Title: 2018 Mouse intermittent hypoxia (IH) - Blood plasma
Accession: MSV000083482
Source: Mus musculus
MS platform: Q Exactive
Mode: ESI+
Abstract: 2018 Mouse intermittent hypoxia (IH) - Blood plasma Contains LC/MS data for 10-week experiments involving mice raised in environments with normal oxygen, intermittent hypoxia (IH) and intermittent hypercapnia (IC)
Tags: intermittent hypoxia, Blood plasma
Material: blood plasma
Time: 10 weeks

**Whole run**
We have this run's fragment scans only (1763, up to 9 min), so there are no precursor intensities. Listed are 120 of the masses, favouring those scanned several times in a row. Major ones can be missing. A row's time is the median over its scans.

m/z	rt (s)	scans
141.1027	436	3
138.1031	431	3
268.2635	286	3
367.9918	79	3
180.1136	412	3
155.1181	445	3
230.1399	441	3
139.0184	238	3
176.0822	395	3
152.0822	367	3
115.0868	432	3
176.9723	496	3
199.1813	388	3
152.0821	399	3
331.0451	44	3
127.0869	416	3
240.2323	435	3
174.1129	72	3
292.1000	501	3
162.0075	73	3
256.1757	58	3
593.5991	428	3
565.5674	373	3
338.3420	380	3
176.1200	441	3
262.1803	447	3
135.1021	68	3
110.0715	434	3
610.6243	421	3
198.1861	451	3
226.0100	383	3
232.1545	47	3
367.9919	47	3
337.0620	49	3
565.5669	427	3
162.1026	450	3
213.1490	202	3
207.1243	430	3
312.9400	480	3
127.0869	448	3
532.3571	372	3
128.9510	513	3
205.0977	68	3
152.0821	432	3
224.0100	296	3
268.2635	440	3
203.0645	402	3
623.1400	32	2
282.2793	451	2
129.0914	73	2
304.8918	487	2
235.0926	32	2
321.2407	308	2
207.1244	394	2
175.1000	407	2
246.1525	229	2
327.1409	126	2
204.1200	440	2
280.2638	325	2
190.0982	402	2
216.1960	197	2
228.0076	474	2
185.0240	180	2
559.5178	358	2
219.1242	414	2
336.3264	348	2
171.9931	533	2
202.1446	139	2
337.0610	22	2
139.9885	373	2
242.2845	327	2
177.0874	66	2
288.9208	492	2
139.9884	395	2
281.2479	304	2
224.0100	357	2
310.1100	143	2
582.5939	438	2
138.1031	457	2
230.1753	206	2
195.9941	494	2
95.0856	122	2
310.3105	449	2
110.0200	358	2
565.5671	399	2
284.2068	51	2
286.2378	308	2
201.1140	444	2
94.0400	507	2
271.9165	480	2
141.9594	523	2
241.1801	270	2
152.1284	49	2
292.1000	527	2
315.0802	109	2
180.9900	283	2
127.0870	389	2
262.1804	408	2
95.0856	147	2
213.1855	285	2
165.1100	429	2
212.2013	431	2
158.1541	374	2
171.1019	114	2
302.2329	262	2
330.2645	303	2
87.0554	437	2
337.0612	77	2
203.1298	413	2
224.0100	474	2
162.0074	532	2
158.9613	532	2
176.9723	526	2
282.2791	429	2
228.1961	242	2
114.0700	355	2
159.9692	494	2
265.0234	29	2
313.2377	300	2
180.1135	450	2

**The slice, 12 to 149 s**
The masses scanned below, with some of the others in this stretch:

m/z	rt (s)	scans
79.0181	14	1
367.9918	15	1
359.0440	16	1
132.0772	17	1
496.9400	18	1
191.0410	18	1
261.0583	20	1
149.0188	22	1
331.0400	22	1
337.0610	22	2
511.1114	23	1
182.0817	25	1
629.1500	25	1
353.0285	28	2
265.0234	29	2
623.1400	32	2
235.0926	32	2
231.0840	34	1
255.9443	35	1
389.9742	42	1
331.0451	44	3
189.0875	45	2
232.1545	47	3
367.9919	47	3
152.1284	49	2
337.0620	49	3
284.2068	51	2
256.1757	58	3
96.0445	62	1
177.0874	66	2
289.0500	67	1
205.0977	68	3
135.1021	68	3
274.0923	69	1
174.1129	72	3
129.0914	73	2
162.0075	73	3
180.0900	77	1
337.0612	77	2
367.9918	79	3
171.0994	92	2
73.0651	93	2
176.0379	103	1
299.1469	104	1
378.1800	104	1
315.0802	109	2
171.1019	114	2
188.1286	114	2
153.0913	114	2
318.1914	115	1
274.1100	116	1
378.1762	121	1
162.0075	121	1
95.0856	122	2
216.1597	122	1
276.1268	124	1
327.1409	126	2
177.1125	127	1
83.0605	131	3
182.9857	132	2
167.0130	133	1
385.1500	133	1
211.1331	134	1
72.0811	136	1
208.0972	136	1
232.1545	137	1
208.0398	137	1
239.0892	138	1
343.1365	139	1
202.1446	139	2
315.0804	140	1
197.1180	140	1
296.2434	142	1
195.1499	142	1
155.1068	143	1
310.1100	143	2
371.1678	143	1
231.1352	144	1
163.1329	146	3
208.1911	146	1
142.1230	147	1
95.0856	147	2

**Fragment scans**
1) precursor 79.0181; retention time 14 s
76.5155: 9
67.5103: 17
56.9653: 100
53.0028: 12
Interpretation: Ion formula C5H3O+; adduct and structure open. This ion alone may not settle the call. Some main peaks are unassigned, so the spectrum may be mixed.

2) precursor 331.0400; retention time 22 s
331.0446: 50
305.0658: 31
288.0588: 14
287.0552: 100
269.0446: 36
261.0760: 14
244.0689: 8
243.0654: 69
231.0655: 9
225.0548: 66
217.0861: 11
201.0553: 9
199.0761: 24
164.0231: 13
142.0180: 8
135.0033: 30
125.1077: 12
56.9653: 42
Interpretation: Reads as calcium adduct ion (CaC11H17NO6S+). (p = 0.60)

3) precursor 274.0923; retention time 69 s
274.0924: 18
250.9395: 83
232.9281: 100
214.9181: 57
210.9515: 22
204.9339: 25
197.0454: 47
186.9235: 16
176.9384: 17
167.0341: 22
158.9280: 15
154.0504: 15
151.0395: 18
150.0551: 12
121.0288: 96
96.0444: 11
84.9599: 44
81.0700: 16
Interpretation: Ion formula C11H16NO7+; adduct and structure open. Some main peaks are unassigned, so the spectrum may be mixed.

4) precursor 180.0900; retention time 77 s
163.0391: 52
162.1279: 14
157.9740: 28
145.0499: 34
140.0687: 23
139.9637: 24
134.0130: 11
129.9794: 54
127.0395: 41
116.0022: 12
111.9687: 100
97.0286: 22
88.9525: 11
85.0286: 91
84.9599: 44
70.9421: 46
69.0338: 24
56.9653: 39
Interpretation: Formula: undetermined. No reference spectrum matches.

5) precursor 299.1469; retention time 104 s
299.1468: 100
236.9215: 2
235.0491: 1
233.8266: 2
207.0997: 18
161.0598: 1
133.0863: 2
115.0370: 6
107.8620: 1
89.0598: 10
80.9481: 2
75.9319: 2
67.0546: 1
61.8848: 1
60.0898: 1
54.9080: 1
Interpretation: Likely formula C13H24O6 ([M+Na]+, ion C13H24NaO6+). (p = 0.91).
Peak assignments:
  299.1468: precursor
  207.0997: C10H16NaO3+
  161.0598: C10H9O2+
  133.0863: C6H13O3+
  115.0370: C3H8NaO3+
  89.0598: C4H9O2+
  67.0546: C5H7+

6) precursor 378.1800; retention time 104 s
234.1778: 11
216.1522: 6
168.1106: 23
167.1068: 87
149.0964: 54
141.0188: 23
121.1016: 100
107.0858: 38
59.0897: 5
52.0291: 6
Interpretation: Low-mass fragments fit 149.0964 C10H13O+, 141.0188 C6H5O4+, 121.1016 C9H13+, 107.0858 C8H11+. Formula: undetermined. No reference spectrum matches.

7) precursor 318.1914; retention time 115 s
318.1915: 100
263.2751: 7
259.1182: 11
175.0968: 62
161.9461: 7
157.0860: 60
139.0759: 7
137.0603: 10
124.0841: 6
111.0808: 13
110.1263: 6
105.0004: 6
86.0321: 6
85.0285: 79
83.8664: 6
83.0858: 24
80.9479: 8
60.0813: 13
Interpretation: [M+H]+ of CAR 8:1;O2, C15H27NO6 (rule-based lipid annotation). Only the carbons, unsaturation and extra oxygens of the chain are known.
Peak assignments:
  318.1915: precursor
  259.1182: C12H19O6+
  175.0968: C8H15O4+
  157.0860: C8H13O3+
  139.0759: C8H11O2+
  137.0603: C8H9O2+
  111.0808: C7H11O+
  85.0285: C4H5O2+
  83.0858: C6H11+
  60.0813: C3H10N+

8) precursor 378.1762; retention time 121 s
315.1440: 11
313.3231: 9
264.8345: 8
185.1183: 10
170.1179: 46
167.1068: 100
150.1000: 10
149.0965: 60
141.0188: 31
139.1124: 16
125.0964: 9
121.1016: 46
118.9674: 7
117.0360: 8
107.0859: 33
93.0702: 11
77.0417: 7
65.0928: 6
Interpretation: Ion formula C16H28NO9+; adduct and structure open. (p = 1.00).
Peak assignments:
  315.1440: C15H23O7+
  185.1183: C10H17O3+
  170.1179: C9H16NO2+
  167.1068: C10H15O2+
  149.0965: C10H13O+
  141.0188: C6H5O4+
  139.1124: C9H15O+
  125.0964: C8H13O+
  121.1016: C9H13+
  107.0859: C8H11+
  93.0702: C7H9+

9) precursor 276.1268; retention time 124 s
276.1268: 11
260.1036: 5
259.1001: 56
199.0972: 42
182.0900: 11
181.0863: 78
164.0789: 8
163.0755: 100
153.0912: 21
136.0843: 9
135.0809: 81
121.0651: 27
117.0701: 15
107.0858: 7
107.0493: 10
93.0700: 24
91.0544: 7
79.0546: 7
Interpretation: Ion formula C12H22NO4S+; adduct and structure open. (p = 0.99).
Peak assignments:
  276.1268: precursor
  259.1001: C12H19O4S+
  199.0972: C10H15O4+
  181.0863: C10H13O3+
  163.0755: C10H11O2+
  153.0912: C9H13O2+
  135.0809: C9H11O+
  121.0651: C8H9O+
  117.0701: C9H9+
  107.0858: C8H11+
  107.0493: C7H7O+
  93.0700: C7H9+
  91.0544: C7H7+
  79.0546: C6H7+

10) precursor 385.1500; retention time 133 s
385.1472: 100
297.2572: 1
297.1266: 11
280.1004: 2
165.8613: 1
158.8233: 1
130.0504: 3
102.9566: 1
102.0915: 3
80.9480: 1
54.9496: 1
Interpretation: Low-mass fragments fit 130.0504 C5H8NO3+, 102.0915 C5H12NO+. Formula: undetermined. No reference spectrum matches.

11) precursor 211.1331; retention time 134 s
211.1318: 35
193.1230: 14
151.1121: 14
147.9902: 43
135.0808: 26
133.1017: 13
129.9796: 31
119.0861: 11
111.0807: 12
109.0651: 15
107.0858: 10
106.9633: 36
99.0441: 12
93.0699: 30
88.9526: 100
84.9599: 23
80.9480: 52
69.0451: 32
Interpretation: Ion formula C12H19O3+; adduct and structure open. Some main peaks are unassigned, so the spectrum may be mixed.

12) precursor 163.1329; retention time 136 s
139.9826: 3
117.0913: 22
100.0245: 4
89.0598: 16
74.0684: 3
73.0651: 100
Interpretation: Likely Diethylene glycol diethyl ether, CCOCCOCCOCC (C8H18O3, [M+H]+). (p = 0.79). Class: Organooxygen compounds.
Peak assignments:
  117.0913: C6H13O2+
  89.0598: C4H9O2+
  73.0651: C4H9O+
Possible structures for C8H18O3 [M+H]+ (probability):
  Diethylene glycol diethyl ether, CCOCCOCCOCC, p=0.79
  not listed, p=0.21

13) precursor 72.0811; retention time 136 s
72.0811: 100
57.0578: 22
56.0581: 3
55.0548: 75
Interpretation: Ion formula C4H10N+; adduct and structure open. (p = 1.00).
Peak assignments:
  72.0811: precursor
  55.0548: C4H7+

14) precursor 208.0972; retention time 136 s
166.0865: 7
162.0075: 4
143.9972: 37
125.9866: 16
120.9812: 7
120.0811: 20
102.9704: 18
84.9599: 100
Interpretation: Ion formula probably C11H14NO3+. The call may need more than this one scan. Some main peaks are unassigned, so the spectrum may be mixed.

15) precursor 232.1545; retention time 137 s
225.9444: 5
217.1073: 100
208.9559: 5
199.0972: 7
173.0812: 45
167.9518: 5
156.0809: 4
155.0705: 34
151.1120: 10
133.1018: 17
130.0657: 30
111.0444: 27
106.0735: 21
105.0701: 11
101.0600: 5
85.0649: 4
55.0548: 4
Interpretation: Ion formula C11H22NO4+; adduct and structure open. (p = 0.97).
Peak assignments:
  173.0812: C8H13O4+
  155.0705: C8H11O3+
  151.1120: C10H15O+
  133.1018: C10H13+
  111.0444: C6H7O2+
  105.0701: C8H9+
  101.0600: C5H9O2+
  55.0548: C4H7+

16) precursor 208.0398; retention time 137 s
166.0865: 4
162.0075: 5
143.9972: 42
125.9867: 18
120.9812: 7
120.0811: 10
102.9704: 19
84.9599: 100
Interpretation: Reads as calcium adduct ion (CaC7H10N3O2+). (p = 0.80)

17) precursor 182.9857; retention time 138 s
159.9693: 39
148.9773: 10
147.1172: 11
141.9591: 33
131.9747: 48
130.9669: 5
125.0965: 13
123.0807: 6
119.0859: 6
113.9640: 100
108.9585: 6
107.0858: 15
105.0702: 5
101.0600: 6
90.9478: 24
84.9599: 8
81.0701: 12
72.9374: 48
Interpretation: Reads as inorganic or metal-containing ion. (p = 0.80)

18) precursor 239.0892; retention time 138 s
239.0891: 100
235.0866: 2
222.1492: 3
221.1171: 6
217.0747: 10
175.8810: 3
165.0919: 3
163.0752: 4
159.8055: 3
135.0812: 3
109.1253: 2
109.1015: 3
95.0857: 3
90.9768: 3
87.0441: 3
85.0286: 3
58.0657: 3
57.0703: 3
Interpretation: Ion formula C10H16NaO5+; adduct and structure open. This ion alone may not settle the call.

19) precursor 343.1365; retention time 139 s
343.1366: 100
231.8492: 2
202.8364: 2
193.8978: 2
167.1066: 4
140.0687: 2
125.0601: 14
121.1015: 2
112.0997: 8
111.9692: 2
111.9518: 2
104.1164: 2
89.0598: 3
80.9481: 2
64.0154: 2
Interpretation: Ion formula probably C14H24NaO8+. (p = 0.61).
Peak assignments:
  343.1366: precursor
  167.1066: C10H15O2+
  125.0601: C7H9O2+
  121.1015: C9H13+
  89.0598: C4H9O2+

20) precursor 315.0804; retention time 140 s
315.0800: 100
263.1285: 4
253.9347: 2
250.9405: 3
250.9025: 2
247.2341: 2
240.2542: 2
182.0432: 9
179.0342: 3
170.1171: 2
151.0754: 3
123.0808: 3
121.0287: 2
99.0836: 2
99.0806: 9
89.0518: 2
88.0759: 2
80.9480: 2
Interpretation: Likely EDTA, O=C(O)CN(CCN(CC(=O)O)CC(=O)O)CC(=O)O (C10H16N2O8, [M+Na]+). (p = 0.82). Class: Carboxylic acids and derivatives. A better scan would help confirm this.
Peak assignments:
  315.0800: precursor
  182.0432: C6H9NNaO4+
  179.0342: C9H7O4+
  151.0754: C9H11O2+
  123.0808: C8H11O+
  121.0287: C7H5O2+
  99.0806: C6H11O+
  88.0759: C4H10NO+
Possible structures for C10H16N2O8 [M+Na]+ (probability):
  EDTA, O=C(O)CN(CCN(CC(=O)O)CC(=O)O)CC(=O)O, p=0.82
  O=CC(O)N(CCN(CC(=O)O)CC(=O)O)CC(=O)O, p=0.04
  not listed, p=0.14

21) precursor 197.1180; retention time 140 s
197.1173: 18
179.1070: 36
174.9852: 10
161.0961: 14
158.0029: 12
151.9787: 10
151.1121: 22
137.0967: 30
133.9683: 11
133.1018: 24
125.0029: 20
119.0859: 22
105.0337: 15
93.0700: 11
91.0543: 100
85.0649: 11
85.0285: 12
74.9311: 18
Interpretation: Ion formula C11H17O3+; adduct and structure open. (p = 0.94).
Peak assignments:
  197.1173: precursor
  179.1070: C11H15O2+
  161.0961: C11H13O+
  151.1121: C10H15O+
  137.0967: C9H13O+
  133.1018: C10H13+
  119.0859: C9H11+
  105.0337: C7H5O+
  93.0700: C7H9+
  91.0543: C7H7+
  85.0649: C5H9O+
  85.0285: C4H5O2+

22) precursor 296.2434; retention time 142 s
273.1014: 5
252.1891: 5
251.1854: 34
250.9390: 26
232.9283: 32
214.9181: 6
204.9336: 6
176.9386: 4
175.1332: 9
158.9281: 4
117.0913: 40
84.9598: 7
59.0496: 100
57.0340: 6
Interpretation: Tentatively CCOCC(C)OCC(C)OCC(C)OCC(C)O or a related isomer (C14H30O5, [M+NH4]+). (p = 0.50).
Peak assignments:
  251.1854: C12H27O5+
  117.0913: C6H13O2+
  59.0496: C3H7O+
  57.0340: C3H5O+
Possible structures for C14H30O5 [M+NH4]+ (probability):
  CCOCC(C)OCC(C)OCC(C)OCC(C)O, p=0.39
  2-[2-[2-(2-ethoxypropoxy)propoxy]propoxy]propan-1-ol, CCOC(C)COC(C)COC(C)COC(C)CO, p=0.23
  not listed, p=0.38

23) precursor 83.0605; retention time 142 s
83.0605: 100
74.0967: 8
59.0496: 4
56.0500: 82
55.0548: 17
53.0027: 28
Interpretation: Likely formula C4H6N2 ([M+H]+, ion C4H7N2+). (p = 0.89).
Peak assignments:
  83.0605: precursor
  56.0500: C3H6N+
Possible structures for C4H6N2 [M+H]+ (probability):
  Fomepizole, Cc1cn[nH]c1, p=0.42
  4-methylimidazole, Cc1cnc[nH]1, p=0.08
  not listed, p=0.50

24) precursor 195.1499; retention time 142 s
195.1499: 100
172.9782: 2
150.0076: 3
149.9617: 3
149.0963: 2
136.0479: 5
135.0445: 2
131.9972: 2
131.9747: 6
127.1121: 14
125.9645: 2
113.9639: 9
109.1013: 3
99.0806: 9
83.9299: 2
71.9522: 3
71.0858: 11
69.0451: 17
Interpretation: Ion formula probably C11H19N2O+. (p = 0.87). Class: Azoles.
Peak assignments:
  195.1499: precursor
  149.0963: C10H13O+
  127.1121: C8H15O+
  109.1013: C8H13+
  99.0806: C6H11O+
  71.0858: C5H11+
  69.0451: C3H5N2+

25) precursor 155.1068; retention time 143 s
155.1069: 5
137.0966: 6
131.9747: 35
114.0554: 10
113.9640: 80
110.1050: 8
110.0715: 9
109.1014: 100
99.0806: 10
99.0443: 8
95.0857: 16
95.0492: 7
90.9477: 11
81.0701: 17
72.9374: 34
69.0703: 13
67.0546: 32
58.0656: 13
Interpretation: Likely formula C9H14O2 ([M+H]+, ion C9H15O2+). (p = 0.88).
Peak assignments:
  155.1069: precursor
  137.0966: C9H13O+
  109.1014: C8H13+
  99.0806: C6H11O+
  99.0443: C5H7O2+
  95.0857: C7H11+
  95.0492: C6H7O+
  81.0701: C6H9+
  69.0703: C5H9+
  67.0546: C5H7+

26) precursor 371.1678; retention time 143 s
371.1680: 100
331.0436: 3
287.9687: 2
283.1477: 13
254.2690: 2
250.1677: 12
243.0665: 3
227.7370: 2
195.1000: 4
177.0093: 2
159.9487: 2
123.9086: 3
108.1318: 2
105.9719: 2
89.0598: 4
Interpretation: Ion formula probably C16H28NaO8+. A better scan would help confirm this.

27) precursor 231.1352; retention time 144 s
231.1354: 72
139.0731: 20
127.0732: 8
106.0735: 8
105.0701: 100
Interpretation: [M+H]+ of C11H14N6; best candidate, uncertain: 2-N-[(2-methylphenyl)methyl]-1,3,5-triazine-2,4,6-triamine, Cc1ccccc1CNc1nc(N)nc(N)n1. (p = 0.51). Class: Benzene and substituted derivatives.
Possible structures for C11H14N6 [M+H]+ (probability):
  2-N-[(2-methylphenyl)methyl]-1,3,5-triazine-2,4,6-triamine, Cc1ccccc1CNc1nc(N)nc(N)n1, p=0.51
  2-N-[(4-methylphenyl)methyl]-1,3,5-triazine-2,4,6-triamine, Cc1ccc(CNc2nc(N)nc(N)n2)cc1, p=0.04
  not listed, p=0.45

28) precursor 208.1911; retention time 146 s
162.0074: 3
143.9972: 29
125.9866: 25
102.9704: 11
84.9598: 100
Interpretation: Ion formula probably C10H26NO3+. The call may need more than this one scan. Some main peaks are unassigned, so the spectrum may be mixed.

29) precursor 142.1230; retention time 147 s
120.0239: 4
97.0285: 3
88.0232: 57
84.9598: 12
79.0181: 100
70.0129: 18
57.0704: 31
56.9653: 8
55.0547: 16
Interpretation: Ion formula C8H16NO+; adduct and structure open. This ion alone may not settle the call. Some main peaks are unassigned, so the spectrum may be mixed.

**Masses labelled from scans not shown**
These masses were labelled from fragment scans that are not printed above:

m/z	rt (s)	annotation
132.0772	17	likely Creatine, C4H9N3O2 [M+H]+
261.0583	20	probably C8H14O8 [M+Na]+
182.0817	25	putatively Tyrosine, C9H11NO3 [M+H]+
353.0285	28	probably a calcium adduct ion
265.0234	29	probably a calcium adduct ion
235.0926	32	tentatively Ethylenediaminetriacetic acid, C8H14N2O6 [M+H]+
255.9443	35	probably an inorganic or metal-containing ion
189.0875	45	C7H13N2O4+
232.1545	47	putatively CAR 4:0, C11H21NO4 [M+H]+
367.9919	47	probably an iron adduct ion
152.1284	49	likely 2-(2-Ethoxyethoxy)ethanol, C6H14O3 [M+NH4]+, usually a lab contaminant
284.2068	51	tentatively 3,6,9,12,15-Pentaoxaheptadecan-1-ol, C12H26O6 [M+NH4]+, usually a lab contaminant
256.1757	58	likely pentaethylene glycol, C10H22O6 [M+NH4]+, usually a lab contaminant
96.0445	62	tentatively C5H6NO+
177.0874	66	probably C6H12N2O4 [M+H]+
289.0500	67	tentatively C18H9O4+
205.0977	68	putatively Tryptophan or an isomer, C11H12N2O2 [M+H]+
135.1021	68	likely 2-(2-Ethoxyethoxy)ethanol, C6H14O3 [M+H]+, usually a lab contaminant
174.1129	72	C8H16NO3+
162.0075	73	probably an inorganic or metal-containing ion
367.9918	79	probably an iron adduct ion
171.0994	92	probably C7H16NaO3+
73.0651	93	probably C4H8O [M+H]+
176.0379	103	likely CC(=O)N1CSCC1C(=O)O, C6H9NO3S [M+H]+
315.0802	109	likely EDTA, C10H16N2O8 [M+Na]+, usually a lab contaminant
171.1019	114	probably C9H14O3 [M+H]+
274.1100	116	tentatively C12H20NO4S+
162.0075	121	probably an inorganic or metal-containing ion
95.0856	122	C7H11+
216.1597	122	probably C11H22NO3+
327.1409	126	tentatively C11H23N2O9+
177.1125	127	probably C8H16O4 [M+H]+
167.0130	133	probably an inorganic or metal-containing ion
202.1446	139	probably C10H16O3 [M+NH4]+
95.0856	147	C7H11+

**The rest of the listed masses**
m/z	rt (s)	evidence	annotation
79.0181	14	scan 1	probably C5H3O+ (the spectrum may be mixed)
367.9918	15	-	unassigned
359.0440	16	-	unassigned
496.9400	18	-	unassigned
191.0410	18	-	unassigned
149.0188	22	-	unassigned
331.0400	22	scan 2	probably a calcium adduct ion
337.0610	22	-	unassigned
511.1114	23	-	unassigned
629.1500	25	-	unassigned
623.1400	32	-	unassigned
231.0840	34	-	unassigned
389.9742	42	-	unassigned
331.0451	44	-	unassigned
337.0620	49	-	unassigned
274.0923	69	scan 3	probably C11H16NO7+ (the spectrum may be mixed)
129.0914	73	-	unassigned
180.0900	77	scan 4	unassigned
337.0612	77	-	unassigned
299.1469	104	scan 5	probably C13H24O6 [M+Na]+
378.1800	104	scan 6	unassigned
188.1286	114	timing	probably [M+NH4]+ of the molecule that gives 171.1019 (C9H14O3)
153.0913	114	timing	probably [M+H-H2O]+ of the molecule that gives 171.1019 (C9H14O3)
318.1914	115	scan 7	CAR 8:1;O2, C15H27NO6 [M+H]+
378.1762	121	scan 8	C16H28NO9+
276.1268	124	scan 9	C12H22NO4S+
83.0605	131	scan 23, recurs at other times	probably C4H6N2 [M+H]+ (perhaps background, or a peak's tail)
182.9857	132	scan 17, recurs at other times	probably an inorganic or metal-containing ion (perhaps background, or a peak's tail)
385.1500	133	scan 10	unassigned
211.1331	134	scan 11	probably C12H19O3+ (the spectrum may be mixed)
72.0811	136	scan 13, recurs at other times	C4H10N+ (perhaps background, or a peak's tail)
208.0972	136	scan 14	tentatively C11H14NO3+ (the spectrum may be mixed)
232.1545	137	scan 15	C11H22NO4+
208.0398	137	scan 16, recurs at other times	probably a calcium adduct ion (perhaps background, or a peak's tail)
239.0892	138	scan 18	probably C10H16NaO5+
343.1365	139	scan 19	tentatively C14H24NaO8+
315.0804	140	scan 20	likely EDTA, C10H16N2O8 [M+Na]+, usually a lab contaminant
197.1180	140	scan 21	C11H17O3+
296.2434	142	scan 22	tentatively CCOCC(C)OCC(C)OCC(C)OCC(C)O or an isomer, C14H30O5 [M+NH4]+, usually a lab contaminant
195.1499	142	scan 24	tentatively C11H19N2O+
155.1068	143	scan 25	probably C9H14O2 [M+H]+
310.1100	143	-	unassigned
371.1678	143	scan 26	tentatively C16H28NaO8+
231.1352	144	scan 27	tentatively 2-N-[(2-methylphenyl)methyl]-1,3,5-triazine-2,4,6-triamine, C11H14N6 [M+H]+
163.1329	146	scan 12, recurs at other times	likely Diethylene glycol diethyl ether, C8H18O3 [M+H]+, usually a lab contaminant (perhaps background, or a peak's tail)
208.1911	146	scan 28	tentatively C10H26NO3+ (the spectrum may be mixed)
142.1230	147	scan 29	probably C8H16NO+ (the spectrum may be mixed)

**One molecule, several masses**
- At 114 s, 3 masses probably come from one molecule, C9H14O3: 171.1019 [M+H]+, 188.1286 [M+NH4]+ and 153.0913 [M+H-H2O]+.